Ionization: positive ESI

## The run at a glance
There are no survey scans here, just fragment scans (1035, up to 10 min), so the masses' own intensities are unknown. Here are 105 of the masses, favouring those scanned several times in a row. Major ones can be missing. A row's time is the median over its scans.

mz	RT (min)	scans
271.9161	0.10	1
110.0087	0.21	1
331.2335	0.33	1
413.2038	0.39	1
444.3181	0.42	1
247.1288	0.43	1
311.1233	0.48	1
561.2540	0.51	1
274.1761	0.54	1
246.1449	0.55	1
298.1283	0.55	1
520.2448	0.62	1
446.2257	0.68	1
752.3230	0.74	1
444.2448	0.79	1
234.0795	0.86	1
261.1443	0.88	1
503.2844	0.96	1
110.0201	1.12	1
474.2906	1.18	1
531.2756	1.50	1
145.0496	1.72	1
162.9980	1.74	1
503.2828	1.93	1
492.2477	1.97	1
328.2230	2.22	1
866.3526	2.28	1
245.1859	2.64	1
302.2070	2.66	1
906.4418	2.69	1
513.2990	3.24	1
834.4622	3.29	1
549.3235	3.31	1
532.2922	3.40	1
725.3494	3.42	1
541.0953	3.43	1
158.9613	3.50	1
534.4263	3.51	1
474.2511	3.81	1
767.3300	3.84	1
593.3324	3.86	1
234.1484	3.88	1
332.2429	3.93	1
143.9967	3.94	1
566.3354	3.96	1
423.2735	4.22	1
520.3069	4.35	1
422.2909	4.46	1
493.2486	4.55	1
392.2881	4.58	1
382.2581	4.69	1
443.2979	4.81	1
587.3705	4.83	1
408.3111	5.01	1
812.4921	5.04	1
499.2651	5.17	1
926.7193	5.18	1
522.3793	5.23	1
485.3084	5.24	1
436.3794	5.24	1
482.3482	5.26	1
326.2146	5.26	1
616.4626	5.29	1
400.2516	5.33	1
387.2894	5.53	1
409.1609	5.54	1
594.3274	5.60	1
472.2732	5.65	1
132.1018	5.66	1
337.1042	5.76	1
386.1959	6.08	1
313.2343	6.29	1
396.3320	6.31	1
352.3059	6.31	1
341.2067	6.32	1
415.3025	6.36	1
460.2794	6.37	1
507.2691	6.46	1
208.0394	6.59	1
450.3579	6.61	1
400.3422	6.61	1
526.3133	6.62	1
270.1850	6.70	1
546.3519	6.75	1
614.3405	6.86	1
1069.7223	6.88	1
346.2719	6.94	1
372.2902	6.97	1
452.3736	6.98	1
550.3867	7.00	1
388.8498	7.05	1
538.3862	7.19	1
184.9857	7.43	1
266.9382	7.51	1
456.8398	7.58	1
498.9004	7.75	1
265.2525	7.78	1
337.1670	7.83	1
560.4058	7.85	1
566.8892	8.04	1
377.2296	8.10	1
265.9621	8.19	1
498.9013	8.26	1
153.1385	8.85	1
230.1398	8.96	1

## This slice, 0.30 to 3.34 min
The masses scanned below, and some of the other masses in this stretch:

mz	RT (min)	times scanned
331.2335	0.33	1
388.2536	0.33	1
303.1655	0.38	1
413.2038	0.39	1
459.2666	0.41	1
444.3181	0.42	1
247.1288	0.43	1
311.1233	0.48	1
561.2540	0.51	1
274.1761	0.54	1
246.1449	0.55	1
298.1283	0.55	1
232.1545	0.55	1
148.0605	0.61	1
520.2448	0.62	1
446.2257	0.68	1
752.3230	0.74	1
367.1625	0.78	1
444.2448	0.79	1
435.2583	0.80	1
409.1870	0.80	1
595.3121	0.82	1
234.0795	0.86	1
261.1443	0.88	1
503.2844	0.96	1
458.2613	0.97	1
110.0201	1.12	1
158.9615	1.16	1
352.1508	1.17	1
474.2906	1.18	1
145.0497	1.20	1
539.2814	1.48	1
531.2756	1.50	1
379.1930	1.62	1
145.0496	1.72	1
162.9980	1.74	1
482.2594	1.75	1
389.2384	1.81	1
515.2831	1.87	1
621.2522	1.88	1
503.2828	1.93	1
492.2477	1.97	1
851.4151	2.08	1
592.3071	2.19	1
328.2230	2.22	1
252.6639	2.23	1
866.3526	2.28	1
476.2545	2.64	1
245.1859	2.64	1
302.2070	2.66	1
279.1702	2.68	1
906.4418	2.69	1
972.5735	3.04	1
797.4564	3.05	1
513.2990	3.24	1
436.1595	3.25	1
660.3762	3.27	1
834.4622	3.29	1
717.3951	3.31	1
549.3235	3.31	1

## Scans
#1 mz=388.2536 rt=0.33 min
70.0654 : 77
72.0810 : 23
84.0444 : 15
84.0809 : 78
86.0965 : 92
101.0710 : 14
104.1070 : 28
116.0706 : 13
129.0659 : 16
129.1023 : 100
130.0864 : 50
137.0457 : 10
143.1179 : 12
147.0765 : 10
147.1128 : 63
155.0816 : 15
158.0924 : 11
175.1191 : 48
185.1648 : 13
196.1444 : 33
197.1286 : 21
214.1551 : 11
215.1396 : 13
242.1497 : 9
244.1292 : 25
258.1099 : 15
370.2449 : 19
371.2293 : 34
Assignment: Likely formula C17H33N5O5 ([M+H]+, ion C17H34N5O5+). Estimated probability 0.97. Class: Polypeptides.
Peaks: 371.2293 C17H31N4O5+ (loss of NH3) | 370.2449 C17H32N5O4+ (loss of H2O) | 244.1292 C10H18N3O4+ | 242.1497 C11H20N3O3+ | 215.1396 C10H19N2O3+ | 214.1551 C10H20N3O2+ | 197.1286 C10H17N2O2+ | 196.1444 C10H18N3O+ | 185.1648 C10H21N2O+ | 175.1191 C6H15N4O2+ | 158.0924 C6H12N3O2+ | 155.0816 C7H11N2O2+ | 147.1128 C6H15N2O2+ | 147.0765 C5H11N2O3+ | 143.1179 C7H15N2O+ | 137.0457 C5H5N4O+ | 130.0864 C6H12NO2+ | 129.1023 C6H13N2O+ | 129.0659 C5H9N2O2+ | 116.0706 C5H10NO2+ | 104.1070 C5H14NO+ | 101.0710 C4H9N2O+ | 86.0965 C5H12N+ | 84.0809 C5H10N+ | 84.0444 C4H6NO+ | 72.0810 C4H10N+ | 70.0654 C4H8N+
Possible structures for C17H33N5O5 [M+H]+ (probability): glutaminylisoleucyllysine, CCC(C)C(NC(=O)C(N)CCC(N)=O)C(=O)NC(CCCCN)C(=O)O: 0.16 | glutaminylleucyllysine, CC(C)CC(NC(=O)C(N)CCC(N)=O)C(=O)NC(CCCCN)C(=O)O: 0.14 | none of these: 0.70

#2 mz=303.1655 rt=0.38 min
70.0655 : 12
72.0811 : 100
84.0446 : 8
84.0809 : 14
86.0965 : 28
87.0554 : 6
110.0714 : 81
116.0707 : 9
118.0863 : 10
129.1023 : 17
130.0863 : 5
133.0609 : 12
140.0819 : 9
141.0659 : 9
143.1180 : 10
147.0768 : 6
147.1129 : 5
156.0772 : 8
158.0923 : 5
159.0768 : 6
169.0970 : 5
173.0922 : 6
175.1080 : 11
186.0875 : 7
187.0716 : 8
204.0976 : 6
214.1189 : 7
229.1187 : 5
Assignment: Likely formula C12H22N4O5 ([M+H]+, ion C12H23N4O5+). Estimated probability 0.73.
Peaks: 229.1187 C10H17N2O4+ (loss of C2H6N2O) | 214.1189 C9H16N3O3+ (loss of C3H7NO2) | 204.0976 C7H14N3O4+ (loss of C5H9NO) | 187.0716 C7H11N2O4+ | 186.0875 C7H12N3O3+ | 175.1080 C7H15N2O3+ | 173.0922 C7H13N2O3+ | 169.0970 C8H13N2O2+ | 159.0768 C6H11N2O3+ | 158.0923 C6H12N3O2+ | 156.0772 C6H10N3O2+ | 147.1129 C6H15N2O2+ | 147.0768 C5H11N2O3+ | 143.1180 C7H15N2O+ | 141.0659 C6H9N2O2+ | 140.0819 C6H10N3O+ | 133.0609 C4H9N2O3+ | 130.0863 C6H12NO2+ | 129.1023 C6H13N2O+ | 118.0863 C5H12NO2+ | 116.0707 C5H10NO2+ | 110.0714 C5H8N3+ | 87.0554 C3H7N2O+ | 86.0965 C5H12N+ | 84.0809 C5H10N+ | 84.0446 C4H6NO+ | 72.0811 C4H10N+ | 70.0655 C4H8N+
Possible structures for C12H22N4O5 [M+H]+ (probability): Val-Ala-Asn, CC(NC(=O)C(N)C(C)C)C(=O)NC(CC(N)=O)C(=O)O: 0.23 | none of these: 0.77

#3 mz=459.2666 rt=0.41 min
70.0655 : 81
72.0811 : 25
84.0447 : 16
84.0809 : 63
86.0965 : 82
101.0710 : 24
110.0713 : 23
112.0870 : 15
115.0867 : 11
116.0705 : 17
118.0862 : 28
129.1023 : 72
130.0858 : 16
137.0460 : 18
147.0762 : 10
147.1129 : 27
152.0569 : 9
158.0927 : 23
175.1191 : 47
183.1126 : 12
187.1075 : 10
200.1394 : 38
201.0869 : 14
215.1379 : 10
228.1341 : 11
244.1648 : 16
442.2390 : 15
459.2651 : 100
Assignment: By mass alone: 158.0927 C6H12N3O2+, 147.1129 C6H15N2O2+, 147.0762 C5H11N2O3+, 137.0460 C5H5N4O+, 129.1023 C6H13N2O+, 118.0862 C5H12NO2+, 116.0705 C5H10NO2+, 115.0867 C5H11N2O+, 112.0870 C5H10N3+, 110.0713 C5H8N3+, 101.0710 C4H9N2O+, 86.0965 C5H12N+, 84.0809 C5H10N+, 84.0447 C4H6NO+, 72.0811 C4H10N+, 70.0655 C4H8N+.

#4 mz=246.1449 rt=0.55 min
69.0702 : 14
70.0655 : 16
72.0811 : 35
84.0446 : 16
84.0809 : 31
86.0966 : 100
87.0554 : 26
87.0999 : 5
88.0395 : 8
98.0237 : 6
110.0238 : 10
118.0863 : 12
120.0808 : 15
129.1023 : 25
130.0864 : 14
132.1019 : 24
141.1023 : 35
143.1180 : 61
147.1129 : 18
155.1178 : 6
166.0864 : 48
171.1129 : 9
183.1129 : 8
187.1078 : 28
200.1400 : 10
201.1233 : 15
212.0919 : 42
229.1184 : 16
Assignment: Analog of aspartylleucine (CC(C)CC(NC(=O)C(N)CC(=O)O)C(=O)O); mass difference -0.9840, +HN -O. (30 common, 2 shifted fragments) That gives C10H19N3O4 ([M+H]+). The link is tentative.
Peaks: 229.1184 C10H17N2O4+ (loss of NH3) | 201.1233 C9H17N2O3+ (loss of CH3NO) | 200.1400 C9H18N3O2+ (loss of CH2O2) | 187.1078 C8H15N2O3+ (loss of C2H5NO) | 183.1129 C9H15N2O2+ (loss of CH5NO2) | 166.0864 C9H12NO2+ | 155.1178 C8H15N2O+ (loss of C2H5NO3) | 143.1180 C7H15N2O+ | 141.1023 C7H13N2O+ | 132.1019 C6H14NO2+ | 129.1023 C6H13N2O+ | 120.0808 C8H10N+ | 110.0238 C5H4NO2+ | 98.0237 C4H4NO2+ | 88.0395 C3H6NO2+ | 87.0554 C3H7N2O+ | 86.0966 C5H12N+ | 84.0809 C5H10N+ | 84.0446 C4H6NO+ | 72.0811 C4H10N+ | 70.0655 C4H8N+ | 69.0702 C5H9+

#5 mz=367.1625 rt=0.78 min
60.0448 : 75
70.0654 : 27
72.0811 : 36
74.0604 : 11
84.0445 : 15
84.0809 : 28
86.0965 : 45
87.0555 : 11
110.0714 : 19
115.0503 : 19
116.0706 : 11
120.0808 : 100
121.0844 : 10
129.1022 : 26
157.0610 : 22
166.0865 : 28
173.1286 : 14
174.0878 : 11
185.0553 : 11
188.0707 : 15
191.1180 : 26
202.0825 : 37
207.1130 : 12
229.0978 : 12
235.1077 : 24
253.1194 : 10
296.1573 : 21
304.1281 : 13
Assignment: [M+H]+ of C16H22N4O6; a weak lead is Ser-Asn-Phe, NC(=O)CC(NC(=O)C(N)CO)C(=O)NC(Cc1ccccc1)C(=O)O or something close to it. Estimated probability 0.54.
Peaks: 253.1194 C12H17N2O4+ | 235.1077 C12H15N2O3+ | 229.0978 C13H13N2O2+ | 207.1130 C11H15N2O2+ | 202.0825 C7H12N3O4+ | 191.1180 C11H15N2O+ | 188.0707 C11H10NO2+ | 185.0553 C7H9N2O4+ | 174.0878 C6H12N3O3+ | 173.1286 C8H17N2O2+ | 166.0865 C9H12NO2+ | 157.0610 C6H9N2O3+ | 129.1022 C6H13N2O+ | 120.0808 C8H10N+ | 116.0706 C5H10NO2+ | 115.0503 C4H7N2O2+ | 110.0714 C5H8N3+ | 87.0555 C3H7N2O+ | 86.0965 C5H12N+ | 84.0809 C5H10N+ | 84.0445 C4H6NO+ | 74.0604 C3H8NO+ | 72.0811 C4H10N+ | 70.0654 C4H8N+ | 60.0448 C2H6NO+

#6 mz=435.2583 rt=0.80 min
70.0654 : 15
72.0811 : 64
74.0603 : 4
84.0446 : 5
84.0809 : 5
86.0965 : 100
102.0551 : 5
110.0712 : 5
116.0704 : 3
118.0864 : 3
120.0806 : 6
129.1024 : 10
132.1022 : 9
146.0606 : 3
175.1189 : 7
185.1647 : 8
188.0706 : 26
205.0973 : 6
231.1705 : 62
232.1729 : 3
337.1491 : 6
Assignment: By mass alone: 132.1022 C6H14NO2+, 129.1024 C6H13N2O+, 120.0806 C8H10N+, 110.0712 C5H8N3+, 86.0965 C5H12N+, 84.0446 C4H6NO+, 72.0811 C4H10N+, 70.0654 C4H8N+.

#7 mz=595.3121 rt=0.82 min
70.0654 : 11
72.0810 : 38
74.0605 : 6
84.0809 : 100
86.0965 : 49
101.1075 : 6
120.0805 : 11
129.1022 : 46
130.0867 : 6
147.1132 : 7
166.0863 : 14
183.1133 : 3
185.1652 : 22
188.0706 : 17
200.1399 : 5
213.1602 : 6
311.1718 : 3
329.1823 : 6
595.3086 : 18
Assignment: By mass alone: 147.1132 C6H15N2O2+, 130.0867 C6H12NO2+, 129.1022 C6H13N2O+, 120.0805 C8H10N+, 101.1075 C5H13N2+, 86.0965 C5H12N+, 84.0809 C5H10N+, 74.0605 C3H8NO+, 72.0810 C4H10N+, 70.0654 C4H8N+. Ranked ion formulas (unconfirmed): C32H43N4O7+ 0.14.

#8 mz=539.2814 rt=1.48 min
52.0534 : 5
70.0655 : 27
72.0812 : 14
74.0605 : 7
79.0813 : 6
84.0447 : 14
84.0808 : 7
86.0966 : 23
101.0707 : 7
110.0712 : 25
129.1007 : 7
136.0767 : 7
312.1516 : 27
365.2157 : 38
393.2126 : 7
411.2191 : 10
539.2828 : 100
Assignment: Likely formula C22H40N6O8 ([M+Na]+, ion C22H40N6NaO8+). Estimated probability 0.80.
Peaks: 539.2828 precursor | 312.1516 C9H22N5O7+ | 136.0767 C8H10NO+ | 110.0712 C5H8N3+ | 101.0707 C4H9N2O+ | 86.0966 C5H12N+ | 84.0808 C5H10N+ | 84.0447 C4H6NO+ | 74.0605 C3H8NO+ | 72.0812 C4H10N+ | 70.0655 C4H8N+

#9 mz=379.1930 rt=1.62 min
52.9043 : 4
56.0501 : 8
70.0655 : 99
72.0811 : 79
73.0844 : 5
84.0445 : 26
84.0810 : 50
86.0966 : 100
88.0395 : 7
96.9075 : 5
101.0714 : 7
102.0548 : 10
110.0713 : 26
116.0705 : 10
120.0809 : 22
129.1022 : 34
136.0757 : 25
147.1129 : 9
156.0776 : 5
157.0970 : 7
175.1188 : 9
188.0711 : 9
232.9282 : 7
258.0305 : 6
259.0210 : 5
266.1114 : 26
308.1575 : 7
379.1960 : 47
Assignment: By mass alone: 157.0970 C7H13N2O2+, 147.1129 C6H15N2O2+, 136.0757 C8H10NO+, 129.1022 C6H13N2O+, 120.0809 C8H10N+, 116.0705 C5H10NO2+, 110.0713 C5H8N3+, 102.0548 C4H8NO2+, 101.0714 C4H9N2O+, 88.0395 C3H6NO2+, 86.0966 C5H12N+, 84.0810 C5H10N+, 84.0445 C4H6NO+, 72.0811 C4H10N+, 70.0655 C4H8N+, 56.0501 C3H6N+.

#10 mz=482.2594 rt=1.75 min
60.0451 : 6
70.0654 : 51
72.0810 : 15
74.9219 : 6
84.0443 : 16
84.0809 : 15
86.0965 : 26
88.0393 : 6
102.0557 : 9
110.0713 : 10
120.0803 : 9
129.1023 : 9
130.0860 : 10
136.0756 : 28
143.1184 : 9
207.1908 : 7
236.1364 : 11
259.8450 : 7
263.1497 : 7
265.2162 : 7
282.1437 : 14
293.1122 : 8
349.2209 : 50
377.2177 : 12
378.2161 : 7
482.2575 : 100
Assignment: Likely formula C20H37N5O7 ([M+Na]+, ion C20H37N5NaO7+). Another ion of the same compound would help confirm this. Estimated probability 0.73.
Peaks: 482.2575 precursor | 349.2209 C16H30N4NaO3+ | 293.1122 C12H18N2NaO5+ | 265.2162 C17H29O2+ | 143.1184 C7H15N2O+ | 136.0756 C8H10NO+ | 130.0860 C6H12NO2+ | 129.1023 C6H13N2O+ | 120.0803 C8H10N+ | 110.0713 C5H8N3+ | 102.0557 C4H8NO2+ | 88.0393 C3H6NO2+ | 86.0965 C5H12N+ | 84.0809 C5H10N+ | 84.0443 C4H6NO+ | 72.0810 C4H10N+ | 70.0654 C4H8N+ | 60.0451 C2H6NO+

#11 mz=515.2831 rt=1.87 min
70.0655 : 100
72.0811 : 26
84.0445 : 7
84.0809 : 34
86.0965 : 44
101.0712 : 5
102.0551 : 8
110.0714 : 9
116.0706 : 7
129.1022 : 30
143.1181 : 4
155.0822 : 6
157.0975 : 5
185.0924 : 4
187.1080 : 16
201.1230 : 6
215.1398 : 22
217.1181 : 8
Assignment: Best ion formula, uncertain: C22H39N6O8+. Another ion of the same compound would help confirm this. Estimated probability 0.70.
Peaks: 217.1181 C9H17N2O4+ | 215.1398 C10H19N2O3+ | 201.1230 C9H17N2O3+ | 187.1080 C8H15N2O3+ | 157.0975 C7H13N2O2+ | 155.0822 C7H11N2O2+ | 143.1181 C7H15N2O+ | 129.1022 C6H13N2O+ | 116.0706 C5H10NO2+ | 110.0714 C5H8N3+ | 102.0551 C4H8NO2+ | 101.0712 C4H9N2O+ | 86.0965 C5H12N+ | 84.0809 C5H10N+ | 84.0445 C4H6NO+ | 72.0811 C4H10N+ | 70.0655 C4H8N+

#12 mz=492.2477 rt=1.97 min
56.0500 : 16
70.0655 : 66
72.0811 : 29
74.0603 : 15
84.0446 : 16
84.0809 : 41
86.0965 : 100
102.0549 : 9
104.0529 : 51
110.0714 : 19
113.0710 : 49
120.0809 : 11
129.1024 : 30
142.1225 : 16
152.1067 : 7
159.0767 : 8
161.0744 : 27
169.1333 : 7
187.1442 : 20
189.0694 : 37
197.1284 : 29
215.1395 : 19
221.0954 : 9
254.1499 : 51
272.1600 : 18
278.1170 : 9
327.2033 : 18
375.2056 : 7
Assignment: Best ion formula, uncertain: C20H38N5O7S+. Estimated probability 0.69.
Peaks: 375.2056 C16H31N4O4S+ | 327.2033 C15H27N4O4+ | 278.1170 C10H20N3O4S+ | 272.1600 C12H22N3O4+ | 254.1499 C12H20N3O3+ | 215.1395 C10H19N2O3+ | 197.1284 C10H17N2O2+ | 187.1442 C9H19N2O2+ | 169.1333 C9H17N2O+ | 161.0744 C6H13N2OS+ | 159.0767 C6H11N2O3+ | 152.1067 C9H14NO+ | 142.1225 C8H16NO+ | 129.1024 C6H13N2O+ | 120.0809 C8H10N+ | 113.0710 C5H9N2O+ | 110.0714 C5H8N3+ | 104.0529 C4H10NS+ | 102.0549 C4H8NO2+ | 86.0965 C5H12N+ | 84.0809 C5H10N+ | 84.0446 C4H6NO+ | 74.0603 C3H8NO+ | 72.0811 C4H10N+ | 70.0655 C4H8N+ | 56.0500 C3H6N+

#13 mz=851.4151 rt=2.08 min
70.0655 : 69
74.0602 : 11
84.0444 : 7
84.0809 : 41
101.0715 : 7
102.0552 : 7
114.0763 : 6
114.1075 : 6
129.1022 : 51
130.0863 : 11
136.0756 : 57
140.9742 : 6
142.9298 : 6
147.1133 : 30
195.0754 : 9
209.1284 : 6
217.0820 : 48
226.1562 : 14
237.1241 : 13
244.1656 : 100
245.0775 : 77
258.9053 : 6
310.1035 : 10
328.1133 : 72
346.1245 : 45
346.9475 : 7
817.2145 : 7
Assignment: By mass alone: 147.1133 C6H15N2O2+, 136.0756 C8H10NO+, 130.0863 C6H12NO2+, 129.1022 C6H13N2O+, 102.0552 C4H8NO2+, 101.0715 C4H9N2O+, 84.0809 C5H10N+, 84.0444 C4H6NO+, 74.0602 C3H8NO+, 70.0655 C4H8N+.

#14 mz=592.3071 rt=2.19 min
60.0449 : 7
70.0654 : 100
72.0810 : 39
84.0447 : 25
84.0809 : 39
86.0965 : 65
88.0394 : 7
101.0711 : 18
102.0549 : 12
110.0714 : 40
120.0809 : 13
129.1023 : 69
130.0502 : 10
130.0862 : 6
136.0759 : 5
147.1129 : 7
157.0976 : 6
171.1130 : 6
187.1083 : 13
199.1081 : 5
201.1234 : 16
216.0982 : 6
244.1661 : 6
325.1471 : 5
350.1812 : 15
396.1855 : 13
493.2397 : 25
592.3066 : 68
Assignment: Likely formula C25H43N7O8 ([M+Na]+, ion C25H43N7NaO8+). Estimated probability 0.87. Class: Polypeptides. Another ion of the same compound would help confirm this.
Peaks: 592.3066 precursor | 325.1471 C9H21N6O7+ | 244.1661 C11H22N3O3+ | 216.0982 C8H14N3O4+ | 201.1234 C9H17N2O3+ | 199.1081 C9H15N2O3+ | 187.1083 C8H15N2O3+ | 171.1130 C8H15N2O2+ | 157.0976 C7H13N2O2+ | 147.1129 C6H15N2O2+ | 136.0759 C8H10NO+ | 130.0862 C6H12NO2+ | 130.0502 C5H8NO3+ | 129.1023 C6H13N2O+ | 120.0809 C8H10N+ | 110.0714 C5H8N3+ | 102.0549 C4H8NO2+ | 101.0711 C4H9N2O+ | 88.0394 C3H6NO2+ | 86.0965 C5H12N+ | 84.0809 C5H10N+ | 84.0447 C4H6NO+ | 72.0810 C4H10N+ | 70.0654 C4H8N+ | 60.0449 C2H6NO+

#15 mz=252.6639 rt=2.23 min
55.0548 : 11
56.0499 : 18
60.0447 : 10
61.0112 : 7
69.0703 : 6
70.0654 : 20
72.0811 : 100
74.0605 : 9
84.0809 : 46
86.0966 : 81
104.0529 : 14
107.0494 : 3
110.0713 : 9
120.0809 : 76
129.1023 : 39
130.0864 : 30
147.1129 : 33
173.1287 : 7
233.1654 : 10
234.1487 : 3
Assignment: No annotation.

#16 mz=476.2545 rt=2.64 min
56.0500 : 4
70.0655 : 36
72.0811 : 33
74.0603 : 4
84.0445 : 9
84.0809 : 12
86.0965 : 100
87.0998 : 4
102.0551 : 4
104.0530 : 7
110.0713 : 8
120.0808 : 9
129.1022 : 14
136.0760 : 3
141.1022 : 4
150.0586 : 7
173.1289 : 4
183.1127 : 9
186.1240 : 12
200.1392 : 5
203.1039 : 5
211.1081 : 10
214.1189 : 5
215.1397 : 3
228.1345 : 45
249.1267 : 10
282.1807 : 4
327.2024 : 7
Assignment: Best ion formula, uncertain: C20H38N5O6S+. Estimated probability 0.55.
Peaks: 327.2024 C15H27N4O4+ | 228.1345 C10H18N3O3+ | 214.1189 C9H16N3O3+ | 211.1081 C10H15N2O3+ | 200.1392 C9H18N3O2+ | 186.1240 C8H16N3O2+ | 183.1127 C9H15N2O2+ | 150.0586 C5H12NO2S+ | 141.1022 C7H13N2O+ | 129.1022 C6H13N2O+ | 120.0808 C8H10N+ | 110.0713 C5H8N3+ | 104.0530 C4H10NS+ | 102.0551 C4H8NO2+ | 86.0965 C5H12N+ | 84.0809 C5H10N+ | 84.0445 C4H6NO+ | 74.0603 C3H8NO+ | 72.0811 C4H10N+ | 70.0655 C4H8N+

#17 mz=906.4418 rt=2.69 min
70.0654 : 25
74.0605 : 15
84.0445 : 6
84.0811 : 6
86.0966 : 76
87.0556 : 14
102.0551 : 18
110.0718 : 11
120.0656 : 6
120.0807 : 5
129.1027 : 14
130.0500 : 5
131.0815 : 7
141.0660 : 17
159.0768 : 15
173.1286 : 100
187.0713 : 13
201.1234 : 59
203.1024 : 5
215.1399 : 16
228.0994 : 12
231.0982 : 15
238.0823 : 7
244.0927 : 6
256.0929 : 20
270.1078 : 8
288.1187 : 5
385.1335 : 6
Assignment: Best ion formula, uncertain: C37H64N9O17+. Estimated probability 0.80.
Peaks: 288.1187 C11H18N3O6+ | 270.1078 C11H16N3O5+ | 256.0929 C10H14N3O5+ | 244.0927 C9H14N3O5+ | 238.0823 C10H12N3O4+ | 228.0994 C10H10N7+ | 215.1399 C10H19N2O3+ | 203.1024 C8H15N2O4+ | 201.1234 C9H17N2O3+ | 187.0713 C7H11N2O4+ | 173.1286 C8H17N2O2+ | 159.0768 C6H11N2O3+ | 141.0660 C6H9N2O2+ | 131.0815 C5H11N2O2+ | 130.0500 C5H8NO3+ | 129.1027 C6H13N2O+ | 120.0807 C8H10N+ | 120.0656 C4H10NO3+ | 110.0718 C5H8N3+ | 102.0551 C4H8NO2+ | 87.0556 C3H7N2O+ | 86.0966 C5H12N+ | 84.0811 C5H10N+ | 84.0445 C4H6NO+ | 74.0605 C3H8NO+ | 70.0654 C4H8N+

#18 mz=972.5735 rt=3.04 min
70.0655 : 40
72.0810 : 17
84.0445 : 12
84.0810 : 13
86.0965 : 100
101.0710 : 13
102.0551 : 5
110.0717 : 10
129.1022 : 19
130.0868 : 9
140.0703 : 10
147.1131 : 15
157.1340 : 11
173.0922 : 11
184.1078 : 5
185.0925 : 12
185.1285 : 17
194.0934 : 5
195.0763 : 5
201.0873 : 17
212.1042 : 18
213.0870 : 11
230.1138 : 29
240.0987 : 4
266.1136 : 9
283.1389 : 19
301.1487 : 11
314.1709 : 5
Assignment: By mass alone: 173.0922 C7H13N2O3+, 157.1340 C8H17N2O+, 147.1131 C6H15N2O2+, 130.0868 C6H12NO2+, 129.1022 C6H13N2O+, 110.0717 C5H8N3+, 101.0710 C4H9N2O+, 86.0965 C5H12N+, 84.0810 C5H10N+, 84.0445 C4H6NO+, 72.0810 C4H10N+, 70.0655 C4H8N+.

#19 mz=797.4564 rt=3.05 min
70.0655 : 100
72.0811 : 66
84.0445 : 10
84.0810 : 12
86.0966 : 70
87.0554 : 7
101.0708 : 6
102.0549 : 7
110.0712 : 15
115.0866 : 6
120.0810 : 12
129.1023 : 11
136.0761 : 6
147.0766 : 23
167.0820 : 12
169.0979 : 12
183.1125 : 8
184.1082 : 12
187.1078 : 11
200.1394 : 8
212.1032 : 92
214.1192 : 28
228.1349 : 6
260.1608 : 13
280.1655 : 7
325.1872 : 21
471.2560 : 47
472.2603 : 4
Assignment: By mass alone: 167.0820 C8H11N2O2+, 147.0766 C5H11N2O3+, 136.0761 C8H10NO+, 129.1023 C6H13N2O+, 120.0810 C8H10N+, 115.0866 C5H11N2O+, 110.0712 C5H8N3+, 102.0549 C4H8NO2+, 101.0708 C4H9N2O+, 87.0554 C3H7N2O+, 86.0966 C5H12N+, 84.0810 C5H10N+, 84.0445 C4H6NO+, 72.0811 C4H10N+, 70.0655 C4H8N+.

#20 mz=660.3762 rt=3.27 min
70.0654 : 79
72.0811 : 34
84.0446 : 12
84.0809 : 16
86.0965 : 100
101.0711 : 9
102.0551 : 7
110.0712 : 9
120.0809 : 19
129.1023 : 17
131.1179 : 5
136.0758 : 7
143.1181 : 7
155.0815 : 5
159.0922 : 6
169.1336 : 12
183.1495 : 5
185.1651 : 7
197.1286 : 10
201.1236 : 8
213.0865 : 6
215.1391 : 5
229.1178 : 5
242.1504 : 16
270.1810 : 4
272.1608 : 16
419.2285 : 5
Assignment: By mass alone: 169.1336 C9H17N2O+, 159.0922 C10H11N2+, 155.0815 C7H11N2O2+, 143.1181 C7H15N2O+, 136.0758 C8H10NO+, 131.1179 C6H15N2O+, 129.1023 C6H13N2O+, 120.0809 C8H10N+, 110.0712 C5H8N3+, 102.0551 C4H8NO2+, 101.0711 C4H9N2O+, 86.0965 C5H12N+, 84.0809 C5H10N+, 84.0446 C4H6NO+, 72.0811 C4H10N+, 70.0654 C4H8N+.

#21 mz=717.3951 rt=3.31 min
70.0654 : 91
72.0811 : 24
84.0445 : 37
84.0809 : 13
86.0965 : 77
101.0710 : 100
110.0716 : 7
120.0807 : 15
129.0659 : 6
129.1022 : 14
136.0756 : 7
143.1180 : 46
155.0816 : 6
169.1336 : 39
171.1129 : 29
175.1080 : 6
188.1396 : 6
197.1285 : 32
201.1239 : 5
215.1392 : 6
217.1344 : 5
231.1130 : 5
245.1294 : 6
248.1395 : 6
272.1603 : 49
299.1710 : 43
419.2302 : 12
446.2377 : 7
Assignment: Best ion formula, uncertain: C34H53N8O9+. A better scan would help confirm this. Estimated probability 0.73.
Peaks: 272.1603 C12H22N3O4+ | 248.1395 C13H18N3O2+ | 245.1294 C14H17N2O2+ | 231.1130 C13H15N2O2+ | 217.1344 C13H17N2O+ | 215.1392 C10H19N2O3+ | 201.1239 C9H17N2O3+ | 197.1285 C10H17N2O2+ | 188.1396 C8H18N3O2+ | 175.1080 C7H15N2O3+ | 171.1129 C8H15N2O2+ | 169.1336 C9H17N2O+ | 155.0816 C7H11N2O2+ | 143.1180 C7H15N2O+ | 136.0756 C8H10NO+ | 129.1022 C6H13N2O+ | 129.0659 C5H9N2O2+ | 120.0807 C8H10N+ | 110.0716 C5H8N3+ | 101.0710 C4H9N2O+ | 86.0965 C5H12N+ | 84.0809 C5H10N+ | 84.0445 C4H6NO+ | 72.0811 C4H10N+ | 70.0654 C4H8N+

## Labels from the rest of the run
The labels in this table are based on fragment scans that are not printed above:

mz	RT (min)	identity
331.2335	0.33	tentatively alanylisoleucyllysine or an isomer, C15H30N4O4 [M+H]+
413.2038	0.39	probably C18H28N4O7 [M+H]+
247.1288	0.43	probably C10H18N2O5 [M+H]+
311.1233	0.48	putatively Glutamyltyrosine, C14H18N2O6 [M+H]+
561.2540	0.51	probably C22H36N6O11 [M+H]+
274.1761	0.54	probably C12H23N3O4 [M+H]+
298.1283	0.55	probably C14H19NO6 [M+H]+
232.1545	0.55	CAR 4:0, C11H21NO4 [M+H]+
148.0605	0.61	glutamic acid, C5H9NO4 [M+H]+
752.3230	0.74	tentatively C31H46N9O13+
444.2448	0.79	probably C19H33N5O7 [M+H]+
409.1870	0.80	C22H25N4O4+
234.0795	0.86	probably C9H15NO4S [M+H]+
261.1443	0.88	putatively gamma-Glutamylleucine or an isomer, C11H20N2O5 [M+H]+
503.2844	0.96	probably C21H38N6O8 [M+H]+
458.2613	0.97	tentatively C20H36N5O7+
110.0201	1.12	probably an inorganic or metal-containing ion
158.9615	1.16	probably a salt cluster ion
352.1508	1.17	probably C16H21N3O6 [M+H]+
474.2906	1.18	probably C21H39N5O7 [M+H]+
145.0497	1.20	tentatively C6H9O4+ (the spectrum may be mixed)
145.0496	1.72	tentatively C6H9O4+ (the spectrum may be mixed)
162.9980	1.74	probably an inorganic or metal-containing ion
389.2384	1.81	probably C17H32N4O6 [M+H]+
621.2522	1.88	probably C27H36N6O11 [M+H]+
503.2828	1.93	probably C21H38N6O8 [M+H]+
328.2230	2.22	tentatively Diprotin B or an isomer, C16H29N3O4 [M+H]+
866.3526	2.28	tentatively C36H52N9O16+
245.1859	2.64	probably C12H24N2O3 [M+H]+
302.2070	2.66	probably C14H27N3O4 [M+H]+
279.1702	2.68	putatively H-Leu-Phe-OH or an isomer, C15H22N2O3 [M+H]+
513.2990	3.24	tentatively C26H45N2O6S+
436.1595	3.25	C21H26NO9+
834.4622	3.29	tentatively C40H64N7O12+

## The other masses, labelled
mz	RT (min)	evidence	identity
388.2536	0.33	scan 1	probably C17H33N5O5 [M+H]+
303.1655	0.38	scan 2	probably C12H22N4O5 [M+H]+
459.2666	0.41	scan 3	unassigned
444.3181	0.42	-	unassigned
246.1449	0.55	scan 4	probably C10H19N3O4 [M+H]+
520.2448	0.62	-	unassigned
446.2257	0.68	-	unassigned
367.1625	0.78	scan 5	tentatively Ser-Asn-Phe or an isomer, C16H22N4O6 [M+H]+
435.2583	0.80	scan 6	unassigned
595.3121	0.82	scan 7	unassigned
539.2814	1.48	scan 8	probably C22H40N6O8 [M+Na]+
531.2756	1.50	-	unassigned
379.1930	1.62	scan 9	unassigned
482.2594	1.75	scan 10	probably C20H37N5O7 [M+Na]+
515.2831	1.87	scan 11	tentatively C22H39N6O8+
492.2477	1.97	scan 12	tentatively C20H38N5O7S+
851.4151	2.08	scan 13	unassigned
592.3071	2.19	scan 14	probably C25H43N7O8 [M+Na]+
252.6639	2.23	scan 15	unassigned
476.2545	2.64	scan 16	tentatively C20H38N5O6S+
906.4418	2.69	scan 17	tentatively C37H64N9O17+
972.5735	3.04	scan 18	unassigned
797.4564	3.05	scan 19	unassigned
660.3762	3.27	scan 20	unassigned
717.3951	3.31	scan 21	tentatively C34H53N8O9+
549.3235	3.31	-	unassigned